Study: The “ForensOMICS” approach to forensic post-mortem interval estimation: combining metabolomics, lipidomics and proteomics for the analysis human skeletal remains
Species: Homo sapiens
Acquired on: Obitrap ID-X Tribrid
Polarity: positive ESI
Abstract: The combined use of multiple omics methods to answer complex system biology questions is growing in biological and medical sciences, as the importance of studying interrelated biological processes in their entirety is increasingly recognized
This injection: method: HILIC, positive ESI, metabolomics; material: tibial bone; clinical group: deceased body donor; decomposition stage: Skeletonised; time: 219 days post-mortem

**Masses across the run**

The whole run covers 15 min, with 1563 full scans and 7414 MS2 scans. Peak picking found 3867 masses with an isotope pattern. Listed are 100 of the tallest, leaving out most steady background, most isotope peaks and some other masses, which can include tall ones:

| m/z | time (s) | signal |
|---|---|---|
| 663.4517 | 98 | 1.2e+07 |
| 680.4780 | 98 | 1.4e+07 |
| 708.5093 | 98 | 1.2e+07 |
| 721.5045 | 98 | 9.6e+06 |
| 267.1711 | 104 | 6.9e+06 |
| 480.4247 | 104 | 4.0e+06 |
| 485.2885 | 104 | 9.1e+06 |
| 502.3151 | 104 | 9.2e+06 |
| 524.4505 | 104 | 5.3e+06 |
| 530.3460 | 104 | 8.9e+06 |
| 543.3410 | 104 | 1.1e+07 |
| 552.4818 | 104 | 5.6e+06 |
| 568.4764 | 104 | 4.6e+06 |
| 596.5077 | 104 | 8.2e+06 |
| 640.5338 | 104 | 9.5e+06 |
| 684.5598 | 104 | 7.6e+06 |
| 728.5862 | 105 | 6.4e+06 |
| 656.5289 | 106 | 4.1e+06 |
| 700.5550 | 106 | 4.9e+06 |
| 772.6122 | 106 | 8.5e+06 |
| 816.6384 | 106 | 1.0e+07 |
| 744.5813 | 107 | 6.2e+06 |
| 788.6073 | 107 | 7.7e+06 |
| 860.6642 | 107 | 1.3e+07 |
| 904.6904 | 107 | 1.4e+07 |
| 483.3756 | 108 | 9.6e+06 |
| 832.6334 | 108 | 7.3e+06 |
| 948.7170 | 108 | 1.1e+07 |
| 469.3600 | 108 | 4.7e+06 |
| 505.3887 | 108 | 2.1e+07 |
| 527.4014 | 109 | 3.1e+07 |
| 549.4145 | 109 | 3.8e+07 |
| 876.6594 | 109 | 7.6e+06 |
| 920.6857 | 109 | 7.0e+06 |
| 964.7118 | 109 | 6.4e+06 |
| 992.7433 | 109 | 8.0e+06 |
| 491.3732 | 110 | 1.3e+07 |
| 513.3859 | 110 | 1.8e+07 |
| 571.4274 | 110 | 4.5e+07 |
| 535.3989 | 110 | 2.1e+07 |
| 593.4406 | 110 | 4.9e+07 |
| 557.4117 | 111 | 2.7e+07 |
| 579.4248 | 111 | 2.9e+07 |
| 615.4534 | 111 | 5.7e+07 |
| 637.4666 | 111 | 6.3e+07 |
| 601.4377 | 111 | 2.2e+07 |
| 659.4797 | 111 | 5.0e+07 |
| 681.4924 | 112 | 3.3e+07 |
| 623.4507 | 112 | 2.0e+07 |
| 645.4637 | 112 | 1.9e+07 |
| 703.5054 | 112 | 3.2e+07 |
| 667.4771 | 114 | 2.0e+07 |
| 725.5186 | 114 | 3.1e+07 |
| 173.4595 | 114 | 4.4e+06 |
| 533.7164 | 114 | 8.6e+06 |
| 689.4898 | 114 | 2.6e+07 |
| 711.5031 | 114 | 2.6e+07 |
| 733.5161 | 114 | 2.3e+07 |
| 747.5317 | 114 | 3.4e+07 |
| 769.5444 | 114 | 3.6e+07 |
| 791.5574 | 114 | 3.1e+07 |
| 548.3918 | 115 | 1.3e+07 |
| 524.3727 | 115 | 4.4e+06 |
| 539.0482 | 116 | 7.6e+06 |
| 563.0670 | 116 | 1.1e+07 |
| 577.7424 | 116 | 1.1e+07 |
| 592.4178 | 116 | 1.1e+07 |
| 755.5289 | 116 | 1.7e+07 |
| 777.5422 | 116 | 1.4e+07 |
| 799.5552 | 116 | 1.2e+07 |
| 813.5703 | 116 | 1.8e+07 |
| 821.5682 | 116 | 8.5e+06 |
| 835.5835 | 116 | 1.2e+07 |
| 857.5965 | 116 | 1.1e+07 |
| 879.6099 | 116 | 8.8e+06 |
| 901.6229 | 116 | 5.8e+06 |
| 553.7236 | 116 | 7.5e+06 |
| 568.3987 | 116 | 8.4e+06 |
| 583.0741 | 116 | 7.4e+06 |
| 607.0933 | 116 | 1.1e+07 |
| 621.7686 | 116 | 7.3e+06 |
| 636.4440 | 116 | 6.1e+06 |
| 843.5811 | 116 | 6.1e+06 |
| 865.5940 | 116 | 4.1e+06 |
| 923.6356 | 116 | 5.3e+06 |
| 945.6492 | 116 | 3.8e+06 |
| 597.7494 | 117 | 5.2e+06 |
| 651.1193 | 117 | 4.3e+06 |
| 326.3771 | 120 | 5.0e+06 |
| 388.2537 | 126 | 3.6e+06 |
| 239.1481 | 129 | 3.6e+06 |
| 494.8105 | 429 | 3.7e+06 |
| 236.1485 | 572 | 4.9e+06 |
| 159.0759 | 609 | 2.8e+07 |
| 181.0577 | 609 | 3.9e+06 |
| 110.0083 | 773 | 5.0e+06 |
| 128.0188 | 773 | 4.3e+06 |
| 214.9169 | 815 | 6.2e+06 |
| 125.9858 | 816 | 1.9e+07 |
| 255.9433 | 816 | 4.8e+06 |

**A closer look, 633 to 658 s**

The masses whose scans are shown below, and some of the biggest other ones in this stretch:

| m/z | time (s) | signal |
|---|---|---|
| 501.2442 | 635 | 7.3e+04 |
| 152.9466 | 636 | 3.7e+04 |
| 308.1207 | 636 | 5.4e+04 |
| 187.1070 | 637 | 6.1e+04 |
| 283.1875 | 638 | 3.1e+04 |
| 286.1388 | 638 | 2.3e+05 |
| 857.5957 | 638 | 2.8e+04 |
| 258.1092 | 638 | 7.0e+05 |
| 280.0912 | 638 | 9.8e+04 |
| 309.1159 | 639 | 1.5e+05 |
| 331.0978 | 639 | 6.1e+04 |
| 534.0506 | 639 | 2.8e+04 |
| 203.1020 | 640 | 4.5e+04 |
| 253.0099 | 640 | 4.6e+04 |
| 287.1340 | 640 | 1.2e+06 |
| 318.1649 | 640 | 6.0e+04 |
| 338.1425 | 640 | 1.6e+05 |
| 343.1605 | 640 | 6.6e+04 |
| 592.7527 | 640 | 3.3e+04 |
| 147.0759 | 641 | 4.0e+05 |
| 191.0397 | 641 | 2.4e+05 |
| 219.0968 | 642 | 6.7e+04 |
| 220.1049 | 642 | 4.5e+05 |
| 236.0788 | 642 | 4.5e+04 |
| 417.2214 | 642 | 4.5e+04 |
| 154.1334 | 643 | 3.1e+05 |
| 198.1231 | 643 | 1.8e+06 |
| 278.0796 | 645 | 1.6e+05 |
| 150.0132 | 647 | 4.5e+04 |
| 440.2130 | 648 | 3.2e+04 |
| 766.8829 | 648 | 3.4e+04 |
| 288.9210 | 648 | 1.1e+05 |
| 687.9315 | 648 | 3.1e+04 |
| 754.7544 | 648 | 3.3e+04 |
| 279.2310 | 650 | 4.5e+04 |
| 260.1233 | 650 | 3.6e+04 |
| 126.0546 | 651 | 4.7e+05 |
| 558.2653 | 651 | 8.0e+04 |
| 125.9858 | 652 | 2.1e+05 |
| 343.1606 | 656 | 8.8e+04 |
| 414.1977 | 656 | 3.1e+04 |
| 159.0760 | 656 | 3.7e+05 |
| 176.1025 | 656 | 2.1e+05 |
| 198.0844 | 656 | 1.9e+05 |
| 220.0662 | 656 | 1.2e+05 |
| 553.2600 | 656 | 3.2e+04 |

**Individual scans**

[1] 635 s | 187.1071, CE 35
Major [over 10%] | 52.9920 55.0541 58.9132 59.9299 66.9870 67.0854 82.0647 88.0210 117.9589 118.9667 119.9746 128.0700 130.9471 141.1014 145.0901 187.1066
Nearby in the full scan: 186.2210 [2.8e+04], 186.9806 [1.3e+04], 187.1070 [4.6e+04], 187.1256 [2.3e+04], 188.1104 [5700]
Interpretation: Composition C8H15N2O3+; not identified further. Another ion of the same compound would help confirm this. Some main peaks are unassigned, so the spectrum may be mixed.

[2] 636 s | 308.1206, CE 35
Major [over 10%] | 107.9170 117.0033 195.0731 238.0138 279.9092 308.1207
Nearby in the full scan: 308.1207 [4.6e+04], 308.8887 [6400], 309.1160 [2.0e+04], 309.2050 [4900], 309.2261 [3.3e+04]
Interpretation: C12H19N3NaO5+; most likely C12H19N3O5 as [M+Na]+. No structure assigned. Another ion of the same compound would help confirm this. Confidence 0.80.
Annotated peaks: 195.0731 = C7H12N2NaO3+ (C5H7NO2 lost); 308.1207 = C12H19N3NaO5+ precursor

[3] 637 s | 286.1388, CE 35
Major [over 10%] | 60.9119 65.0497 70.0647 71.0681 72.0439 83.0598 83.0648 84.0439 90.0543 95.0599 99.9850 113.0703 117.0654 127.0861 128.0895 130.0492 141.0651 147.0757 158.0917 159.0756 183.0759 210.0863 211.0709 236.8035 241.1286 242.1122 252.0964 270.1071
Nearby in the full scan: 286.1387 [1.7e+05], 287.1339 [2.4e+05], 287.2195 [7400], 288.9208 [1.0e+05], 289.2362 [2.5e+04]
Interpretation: Ion formula probably C12H20N3O5+. Confidence 0.64.
Annotated peaks: 70.0647 = C4H8N+; 72.0439 = C3H6NO+; 83.0598 = C4H7N2+; 84.0439 = C4H6NO+; 90.0543 = C3H8NO2+ (C9H12N2O3 lost); 95.0599 = C5H7N2+ (C7H13NO5 lost); 113.0703 = C5H9N2O+ (C7H11NO4 lost); 117.0654 = C4H9N2O2+ (C8H11NO3 lost); 127.0861 = C6H11N2O+ (C6H9NO4 lost); 130.0492 = C5H8NO3+ (C7H12N2O2 lost); 141.0651 = C6H9N2O2+ (C6H11NO3 lost); 147.0757 = C5H11N2O3+ (C7H9NO2 lost); 158.0917 = C6H12N3O2+ (C6H8O3 lost); 159.0756 = C6H11N2O3+ (C6H9NO2 lost); 183.0759 = C8H11N2O3+ (C4H9NO2 lost); 210.0863 = C9H12N3O3+ (C3H8O2 lost); 211.0709 = C9H11N2O4+ (C3H9NO lost); 242.1122 = C10H16N3O4+ (C2H4O lost); 252.0964 = C11H14N3O4+; 270.1071 = C11H16N3O5+ (CH4 lost)

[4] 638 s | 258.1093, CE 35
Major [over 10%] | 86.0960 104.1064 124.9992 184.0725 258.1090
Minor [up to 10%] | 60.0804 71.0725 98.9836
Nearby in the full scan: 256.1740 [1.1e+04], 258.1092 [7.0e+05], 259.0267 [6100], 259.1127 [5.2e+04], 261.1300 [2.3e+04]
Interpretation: [M+H]+, C8H20NO6P, C[N+](C)(C)CCOP(=O)([O-])OCC(O)CO, Glycero-3-phosphocholine [level 2]. Class: Lipids and lipid-like molecules > Glycerophospholipids.
Annotated peaks: 60.0804 = C3H10N+ (C5H11O6P lost); 86.0960 = C5H12N+ (C3H9O6P lost); 98.9836 = H4O4P+ (C8H17NO2 lost); 104.1064 = C5H14NO+ (C3H7O5P lost); 124.9992 = C2H6O4P+ (C6H15NO2 lost); 184.0725 = C5H15NO4P+ (C3H6O2 lost); 258.1090 = C8H21NO6P+ precursor

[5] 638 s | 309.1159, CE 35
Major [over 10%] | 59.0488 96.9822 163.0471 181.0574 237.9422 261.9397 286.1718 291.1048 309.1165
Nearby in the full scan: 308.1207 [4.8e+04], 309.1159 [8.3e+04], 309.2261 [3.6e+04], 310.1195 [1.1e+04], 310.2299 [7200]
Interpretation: C11H18N4NaO5+; most likely C11H18N4O5 as [M+Na]+. No structure assigned. Confidence 0.83. Class: Carboxylic acids and derivatives. Another ion of the same compound would help confirm this.
Annotated peaks: 59.0488 = C3H7O+; 163.0471 = C6H8N2NaO2+ (C5H10N2O3 lost); 181.0574 = C6H10N2NaO3+ (C5H8N2O2 lost); 291.1048 = C11H16N4NaO4+ (H2O lost); 309.1165 = C11H18N4NaO5+ precursor

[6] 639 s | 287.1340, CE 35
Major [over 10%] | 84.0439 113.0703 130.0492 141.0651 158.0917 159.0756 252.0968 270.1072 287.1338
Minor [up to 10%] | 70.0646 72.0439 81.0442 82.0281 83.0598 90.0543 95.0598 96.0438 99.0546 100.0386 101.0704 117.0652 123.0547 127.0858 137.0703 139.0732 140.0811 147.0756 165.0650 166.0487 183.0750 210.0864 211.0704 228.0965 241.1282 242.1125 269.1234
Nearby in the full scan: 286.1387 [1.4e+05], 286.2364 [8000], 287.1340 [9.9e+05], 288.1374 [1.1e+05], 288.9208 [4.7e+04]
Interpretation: Appears at about the same time as scan 5, and together they fit one molecule, C11H18N4O5, as [M+Na]+ there and [M+H]+ here. So this ion is probably C11H19N4O5+.
Annotated peaks: 70.0646 = C4H8N+; 72.0439 = C3H6NO+; 81.0442 = C4H5N2+; 82.0281 = C4H4NO+; 83.0598 = C4H7N2+; 84.0439 = C4H6NO+; 90.0543 = C3H8NO2+ (C8H11N3O3 lost); 95.0598 = C5H7N2+ (C6H12N2O5 lost); 96.0438 = C5H6NO+ (C6H13N3O4 lost); 99.0546 = C4H7N2O+ (C7H12N2O4 lost); 100.0386 = C4H6NO2+ (C7H13N3O3 lost); 101.0704 = C4H9N2O+ (C7H10N2O4 lost); 113.0703 = C5H9N2O+ (C6H10N2O4 lost); 117.0652 = C4H9N2O2+ (C7H10N2O3 lost); 123.0547 = C6H7N2O+ (C5H12N2O4 lost); 127.0858 = C6H11N2O+ (C5H8N2O4 lost); 130.0492 = C5H8NO3+ (C6H11N3O2 lost); 137.0703 = C7H9N2O+ (C4H10N2O4 lost); 139.0732 = C6H9N3O+•; 140.0811 = C6H10N3O+ (C5H9NO4 lost); 141.0651 = C6H9N2O2+ (C5H10N2O3 lost); 147.0756 = C5H11N2O3+ (C6H8N2O2 lost); 158.0917 = C6H12N3O2+ (C5H7NO3 lost); 159.0756 = C6H11N2O3+ (C5H8N2O2 lost); 165.0650 = C8H9N2O2+ (C3H10N2O3 lost); 166.0487 = C8H8NO3+ (C3H11N3O2 lost); 183.0750 = C8H11N2O3+ (C3H8N2O2 lost); 210.0864 = C9H12N3O3+ (C2H7NO2 lost); 211.0704 = C9H11N2O4+ (C2H8N2O lost); 228.0965 = C9H14N3O4+ (C2H5NO lost); 241.1282 = C10H17N4O3+ (CH2O2 lost); 242.1125 = C10H16N3O4+ (CH3NO lost); 252.0968 = C11H14N3O4+ (H2O + NH3 lost); 269.1234 = C11H17N4O4+ (H2O lost); 270.1072 = C11H16N3O5+ (NH3 lost); 287.1338 = C11H19N4O5+ precursor

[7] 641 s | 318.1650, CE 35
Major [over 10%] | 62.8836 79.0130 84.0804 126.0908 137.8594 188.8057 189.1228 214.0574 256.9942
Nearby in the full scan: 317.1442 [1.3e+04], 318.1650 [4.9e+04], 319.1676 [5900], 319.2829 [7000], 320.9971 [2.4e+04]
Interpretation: C13H24N3O6+; most likely C13H23N3O6 as [M+H]+. No structure assigned. Confidence 0.96. Class: Carboxylic acids and derivatives.
Ranked candidates for C13H23N3O6 [M+H]+: CC(=O)NCCCCC(NC(=O)CCC(N)C(=O)O)C(=O)O (in silico): 16%; CC(=O)NC(CCCCNC(=O)CCC(N)C(=O)O)C(=O)O (in silico): 3%; none of these: 81%
Annotated peaks: 84.0804 = C5H10N+; 126.0908 = C7H12NO+ (C6H12N2O5 lost); 189.1228 = C8H17N2O3+ (C5H7NO3 lost); 214.0574 = C8H10N2O5+•

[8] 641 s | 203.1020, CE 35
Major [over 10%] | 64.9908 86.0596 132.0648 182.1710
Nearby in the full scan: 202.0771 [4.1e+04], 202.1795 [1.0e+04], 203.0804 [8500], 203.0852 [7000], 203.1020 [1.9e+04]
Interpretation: Composition C8H15N2O4+; not identified further. Confidence 0.97. Class: Carboxylic acids and derivatives.
Ranked candidates for C8H14N2O4 [M+H]+: H-Ala-Hyp-OH, CC(N)C(=O)N1CC(O)CC1C(=O)O: 37%; none of these: 63%
Annotated peaks: 86.0596 = C4H8NO+ (C4H7NO3 lost); 132.0648 = C5H10NO3+ (C3H5NO lost)

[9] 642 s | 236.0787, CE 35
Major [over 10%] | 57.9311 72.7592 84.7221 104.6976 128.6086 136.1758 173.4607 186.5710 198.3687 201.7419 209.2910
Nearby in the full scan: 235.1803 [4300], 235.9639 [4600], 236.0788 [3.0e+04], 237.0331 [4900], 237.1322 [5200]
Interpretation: Composition C9H15KN3O2+; not identified further. Another ion of the same compound would help confirm this. Some main peaks are unassigned, so the spectrum may be mixed.

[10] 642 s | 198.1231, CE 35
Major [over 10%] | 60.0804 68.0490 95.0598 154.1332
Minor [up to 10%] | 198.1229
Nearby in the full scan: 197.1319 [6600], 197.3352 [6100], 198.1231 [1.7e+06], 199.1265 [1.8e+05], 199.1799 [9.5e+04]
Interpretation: Comes out with scan 9, and together they fit one molecule, C9H15N3O2, as [M+K]+ there and [M+H]+ here. That would make the ion C9H16N3O2+.
Annotated peaks: 60.0804 = C3H10N+ (C6H6N2O2 lost); 68.0490 = C4H6N+ (C5H10N2O2 lost); 95.0598 = C5H7N2+ (C4H9NO2 lost); 154.1332 = C8H16N3+ (CO2 lost); 198.1229 = C9H16N3O2+ precursor

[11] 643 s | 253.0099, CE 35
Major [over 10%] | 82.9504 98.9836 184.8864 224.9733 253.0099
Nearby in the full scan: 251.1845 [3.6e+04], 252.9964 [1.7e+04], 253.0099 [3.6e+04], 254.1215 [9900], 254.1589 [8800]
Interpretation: Reads as inorganic or metal-containing ion. Confidence 0.65.

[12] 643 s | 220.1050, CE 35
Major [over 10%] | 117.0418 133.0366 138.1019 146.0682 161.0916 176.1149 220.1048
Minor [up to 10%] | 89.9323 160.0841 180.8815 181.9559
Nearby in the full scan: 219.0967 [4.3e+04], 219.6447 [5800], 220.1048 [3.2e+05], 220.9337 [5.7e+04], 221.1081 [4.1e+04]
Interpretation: Elutes with scan 9, and together they fit one molecule, C9H15N3O2, as [M+K]+ there and [M+Na]+ here. [M+Na]+ of C9H15N3O2; best candidate, uncertain: Hercynine, C[N+](C)(C)C(Cc1cnc[nH]1)C(=O)[O-]. Confidence 0.58. Class: Carboxylic acids and derivatives.
Ranked candidates for C9H15N3O2 [M+Na]+: Hercynine, C[N+](C)(C)C(Cc1cnc[nH]1)C(=O)[O-]: 58%; none of these: 42%
Annotated peaks: 117.0418 = C5H6N2Na+ (C4H9NO2 lost); 133.0366 = C5H6N2NaO+ (C4H9NO lost); 138.1019 = C7H12N3+ (C2H3NaO2 lost); 146.0682 = C6H9N3Na+ (C3H6O2 lost); 176.1149 = C8H15N3Na+ (CO2 lost); 220.1048 = C9H15N3NaO2+ precursor

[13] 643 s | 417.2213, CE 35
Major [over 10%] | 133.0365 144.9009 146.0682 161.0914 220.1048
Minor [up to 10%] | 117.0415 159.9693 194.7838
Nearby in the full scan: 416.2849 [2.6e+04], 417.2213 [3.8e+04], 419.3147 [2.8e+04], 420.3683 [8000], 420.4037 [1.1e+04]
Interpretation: Elutes with scan 12, and the two masses fit one molecule, C9H15N3O2, as [M+Na]+ there and [2M+Na]+ here. The ion is then C18H30N6NaO4+.
Annotated peaks: 117.0415 = C5H6N2Na+; 133.0365 = C5H6N2NaO+; 146.0682 = C6H9N3Na+; 161.0914 = C6H13N2O3+; 220.1048 = C9H15N3NaO2+ (C9H15N3O2 lost)

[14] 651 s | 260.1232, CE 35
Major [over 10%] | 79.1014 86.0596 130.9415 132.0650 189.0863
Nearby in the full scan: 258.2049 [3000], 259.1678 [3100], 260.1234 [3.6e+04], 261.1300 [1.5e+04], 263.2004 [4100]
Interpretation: C10H18N3O5+; most likely C10H17N3O5 as [M+H]+. No structure assigned. Confidence 0.85. Class: Carboxylic acids and derivatives.
Annotated peaks: 86.0596 = C4H8NO+ (C6H10N2O4 lost); 132.0650 = C5H10NO3+ (C5H8N2O2 lost); 189.0863 = C7H13N2O4+ (C3H5NO lost)

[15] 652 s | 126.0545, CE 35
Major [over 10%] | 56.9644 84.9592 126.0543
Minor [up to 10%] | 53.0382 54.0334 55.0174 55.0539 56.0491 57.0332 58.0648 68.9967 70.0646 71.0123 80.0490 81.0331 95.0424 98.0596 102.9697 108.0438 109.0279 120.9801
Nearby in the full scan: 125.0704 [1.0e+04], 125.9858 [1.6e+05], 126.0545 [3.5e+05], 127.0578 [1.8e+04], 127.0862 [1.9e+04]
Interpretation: C6H8NO2+; most likely C6H7NO2 as [M+H]+. No structure assigned.

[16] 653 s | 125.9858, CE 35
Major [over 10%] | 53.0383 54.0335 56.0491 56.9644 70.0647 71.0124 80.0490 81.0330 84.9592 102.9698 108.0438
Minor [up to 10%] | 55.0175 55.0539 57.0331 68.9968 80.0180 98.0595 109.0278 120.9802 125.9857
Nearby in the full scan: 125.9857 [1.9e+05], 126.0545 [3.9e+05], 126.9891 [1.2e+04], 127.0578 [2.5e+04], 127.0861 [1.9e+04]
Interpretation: Reads as calcium adduct ion (CaC3H4NO2+). Confidence 0.65. The spectrum may be mixed.

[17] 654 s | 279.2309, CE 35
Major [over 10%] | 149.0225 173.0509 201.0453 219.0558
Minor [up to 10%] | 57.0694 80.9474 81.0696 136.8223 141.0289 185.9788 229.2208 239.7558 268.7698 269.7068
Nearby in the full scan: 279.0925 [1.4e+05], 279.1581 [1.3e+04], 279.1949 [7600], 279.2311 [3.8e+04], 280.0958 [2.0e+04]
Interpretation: Ion formula probably C18H31O2+. Another ion of the same compound would help confirm this. The spectrum may be mixed.

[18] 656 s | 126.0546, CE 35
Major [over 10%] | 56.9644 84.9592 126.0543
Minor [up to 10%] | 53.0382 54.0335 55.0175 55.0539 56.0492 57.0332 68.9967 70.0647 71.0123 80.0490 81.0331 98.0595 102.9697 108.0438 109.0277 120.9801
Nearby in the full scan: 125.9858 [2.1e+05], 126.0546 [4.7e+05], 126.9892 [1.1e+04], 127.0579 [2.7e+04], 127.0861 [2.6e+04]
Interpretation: C6H8NO2+; most likely C6H7NO2 as [M+H]+. No structure assigned.

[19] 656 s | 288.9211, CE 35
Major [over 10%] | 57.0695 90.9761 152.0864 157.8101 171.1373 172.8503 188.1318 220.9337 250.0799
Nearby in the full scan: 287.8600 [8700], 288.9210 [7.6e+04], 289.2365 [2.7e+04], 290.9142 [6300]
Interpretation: Unknown.

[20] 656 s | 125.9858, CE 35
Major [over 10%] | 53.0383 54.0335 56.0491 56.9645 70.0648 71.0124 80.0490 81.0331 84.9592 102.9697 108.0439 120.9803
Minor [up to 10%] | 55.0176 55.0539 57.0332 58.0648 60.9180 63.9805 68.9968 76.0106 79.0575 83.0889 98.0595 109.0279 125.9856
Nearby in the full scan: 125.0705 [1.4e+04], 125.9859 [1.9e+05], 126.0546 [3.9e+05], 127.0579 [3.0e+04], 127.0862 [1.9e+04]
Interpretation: Not annotated. The spectrum may be mixed.

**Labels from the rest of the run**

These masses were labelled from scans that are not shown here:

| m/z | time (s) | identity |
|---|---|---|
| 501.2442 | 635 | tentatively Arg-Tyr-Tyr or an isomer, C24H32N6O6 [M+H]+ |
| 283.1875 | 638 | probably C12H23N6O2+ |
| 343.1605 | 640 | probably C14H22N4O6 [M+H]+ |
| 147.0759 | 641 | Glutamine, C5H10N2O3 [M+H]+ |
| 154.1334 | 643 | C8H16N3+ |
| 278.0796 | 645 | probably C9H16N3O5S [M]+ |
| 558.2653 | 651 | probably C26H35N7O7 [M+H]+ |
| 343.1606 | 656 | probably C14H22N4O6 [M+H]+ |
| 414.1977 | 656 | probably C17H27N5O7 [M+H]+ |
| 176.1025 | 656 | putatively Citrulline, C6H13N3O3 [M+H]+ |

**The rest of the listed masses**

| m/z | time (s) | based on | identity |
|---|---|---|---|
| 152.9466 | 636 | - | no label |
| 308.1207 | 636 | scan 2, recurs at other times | probably C12H19N3O5 [M+Na]+ (perhaps background, or a peak's tail) |
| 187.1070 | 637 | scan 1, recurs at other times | probably C8H15N2O3+ (the spectrum may be mixed) (perhaps background, or a peak's tail) |
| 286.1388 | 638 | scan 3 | tentatively C12H20N3O5+ |
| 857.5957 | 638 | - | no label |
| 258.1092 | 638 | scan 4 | putatively Glycero-3-phosphocholine, C8H20NO6P [M+H]+ |
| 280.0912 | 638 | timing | probably [M+Na]+ of the molecule that gives 258.1092 (putatively Glycero-3-phosphocholine) |
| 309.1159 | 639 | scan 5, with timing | probably [M+Na]+ of the molecule that gives 287.1340 (C11H18N4O5) |
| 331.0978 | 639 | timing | probably [M+2Na-H]+ of the molecule that gives 287.1340 (C11H18N4O5) |
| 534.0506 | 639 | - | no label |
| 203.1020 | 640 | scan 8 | C8H15N2O4+ |
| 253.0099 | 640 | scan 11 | probably an inorganic or metal-containing ion |
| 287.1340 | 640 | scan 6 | probably C11H18N4O5 [M+H]+ |
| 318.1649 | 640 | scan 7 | probably C13H23N3O6 [M+H]+ |
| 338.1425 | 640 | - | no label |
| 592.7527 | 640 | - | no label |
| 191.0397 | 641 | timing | probably [M+2Na-H]+ of the molecule that gives 147.0759 (Glutamine) |
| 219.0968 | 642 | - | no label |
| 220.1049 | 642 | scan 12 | tentatively Hercynine, C9H15N3O2 [M+Na]+ |
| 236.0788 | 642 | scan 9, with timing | probably [M+K]+ of the molecule that gives 220.1049 (tentatively Hercynine) |
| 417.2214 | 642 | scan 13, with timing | probably [2M+Na]+ of the molecule that gives 220.1049 (tentatively Hercynine) |
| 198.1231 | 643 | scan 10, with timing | probably [M+H]+ of the molecule that gives 220.1049 (tentatively Hercynine) |
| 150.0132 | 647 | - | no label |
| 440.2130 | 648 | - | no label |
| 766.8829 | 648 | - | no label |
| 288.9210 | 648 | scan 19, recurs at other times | no label (perhaps background, or a peak's tail) |
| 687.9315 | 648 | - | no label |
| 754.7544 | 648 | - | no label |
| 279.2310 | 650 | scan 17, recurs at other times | tentatively C18H31O2+ (the spectrum may be mixed) (perhaps background, or a peak's tail) |
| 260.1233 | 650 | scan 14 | probably C10H17N3O5 [M+H]+ |
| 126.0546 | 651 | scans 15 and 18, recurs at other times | probably C6H7NO2 [M+H]+ (perhaps background, or a peak's tail) |
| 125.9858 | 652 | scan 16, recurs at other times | probably a calcium adduct ion (perhaps background, or a peak's tail) |
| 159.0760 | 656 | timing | probably [M+H-NH3]+ of the molecule that gives 176.1025 (putatively Citrulline) |
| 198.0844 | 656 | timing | probably [M+Na]+ of the molecule that gives 176.1025 (putatively Citrulline) |
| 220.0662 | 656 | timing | probably [M+2Na-H]+ of the molecule that gives 176.1025 (putatively Citrulline) |
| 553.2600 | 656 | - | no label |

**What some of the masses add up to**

- At 638 s, 2 masses probably come from one molecule, putatively Glycero-3-phosphocholine (C8H20NO6P): 258.1092 [M+H]+ and 280.0912 [M+Na]+.
- At 640 s, 3 masses probably come from one molecule, C11H18N4O5: 287.1340 [M+H]+, 309.1159 [M+Na]+ and 331.0978 [M+2Na-H]+.
- At 641 s, 2 masses probably come from one molecule, Glutamine (C5H10N2O3): 147.0759 [M+H]+ and 191.0397 [M+2Na-H]+.
- At 642 s, 4 masses probably come from one molecule, tentatively Hercynine (C9H15N3O2): 220.1049 [M+Na]+, 198.1231 [M+H]+, 236.0788 [M+K]+ and 417.2214 [2M+Na]+.
- At 656 s, 4 masses probably come from one molecule, putatively Citrulline (C6H13N3O3): 176.1025 [M+H]+, 198.0844 [M+Na]+, 220.0662 [M+2Na-H]+ and 159.0760 [M+H-NH3]+.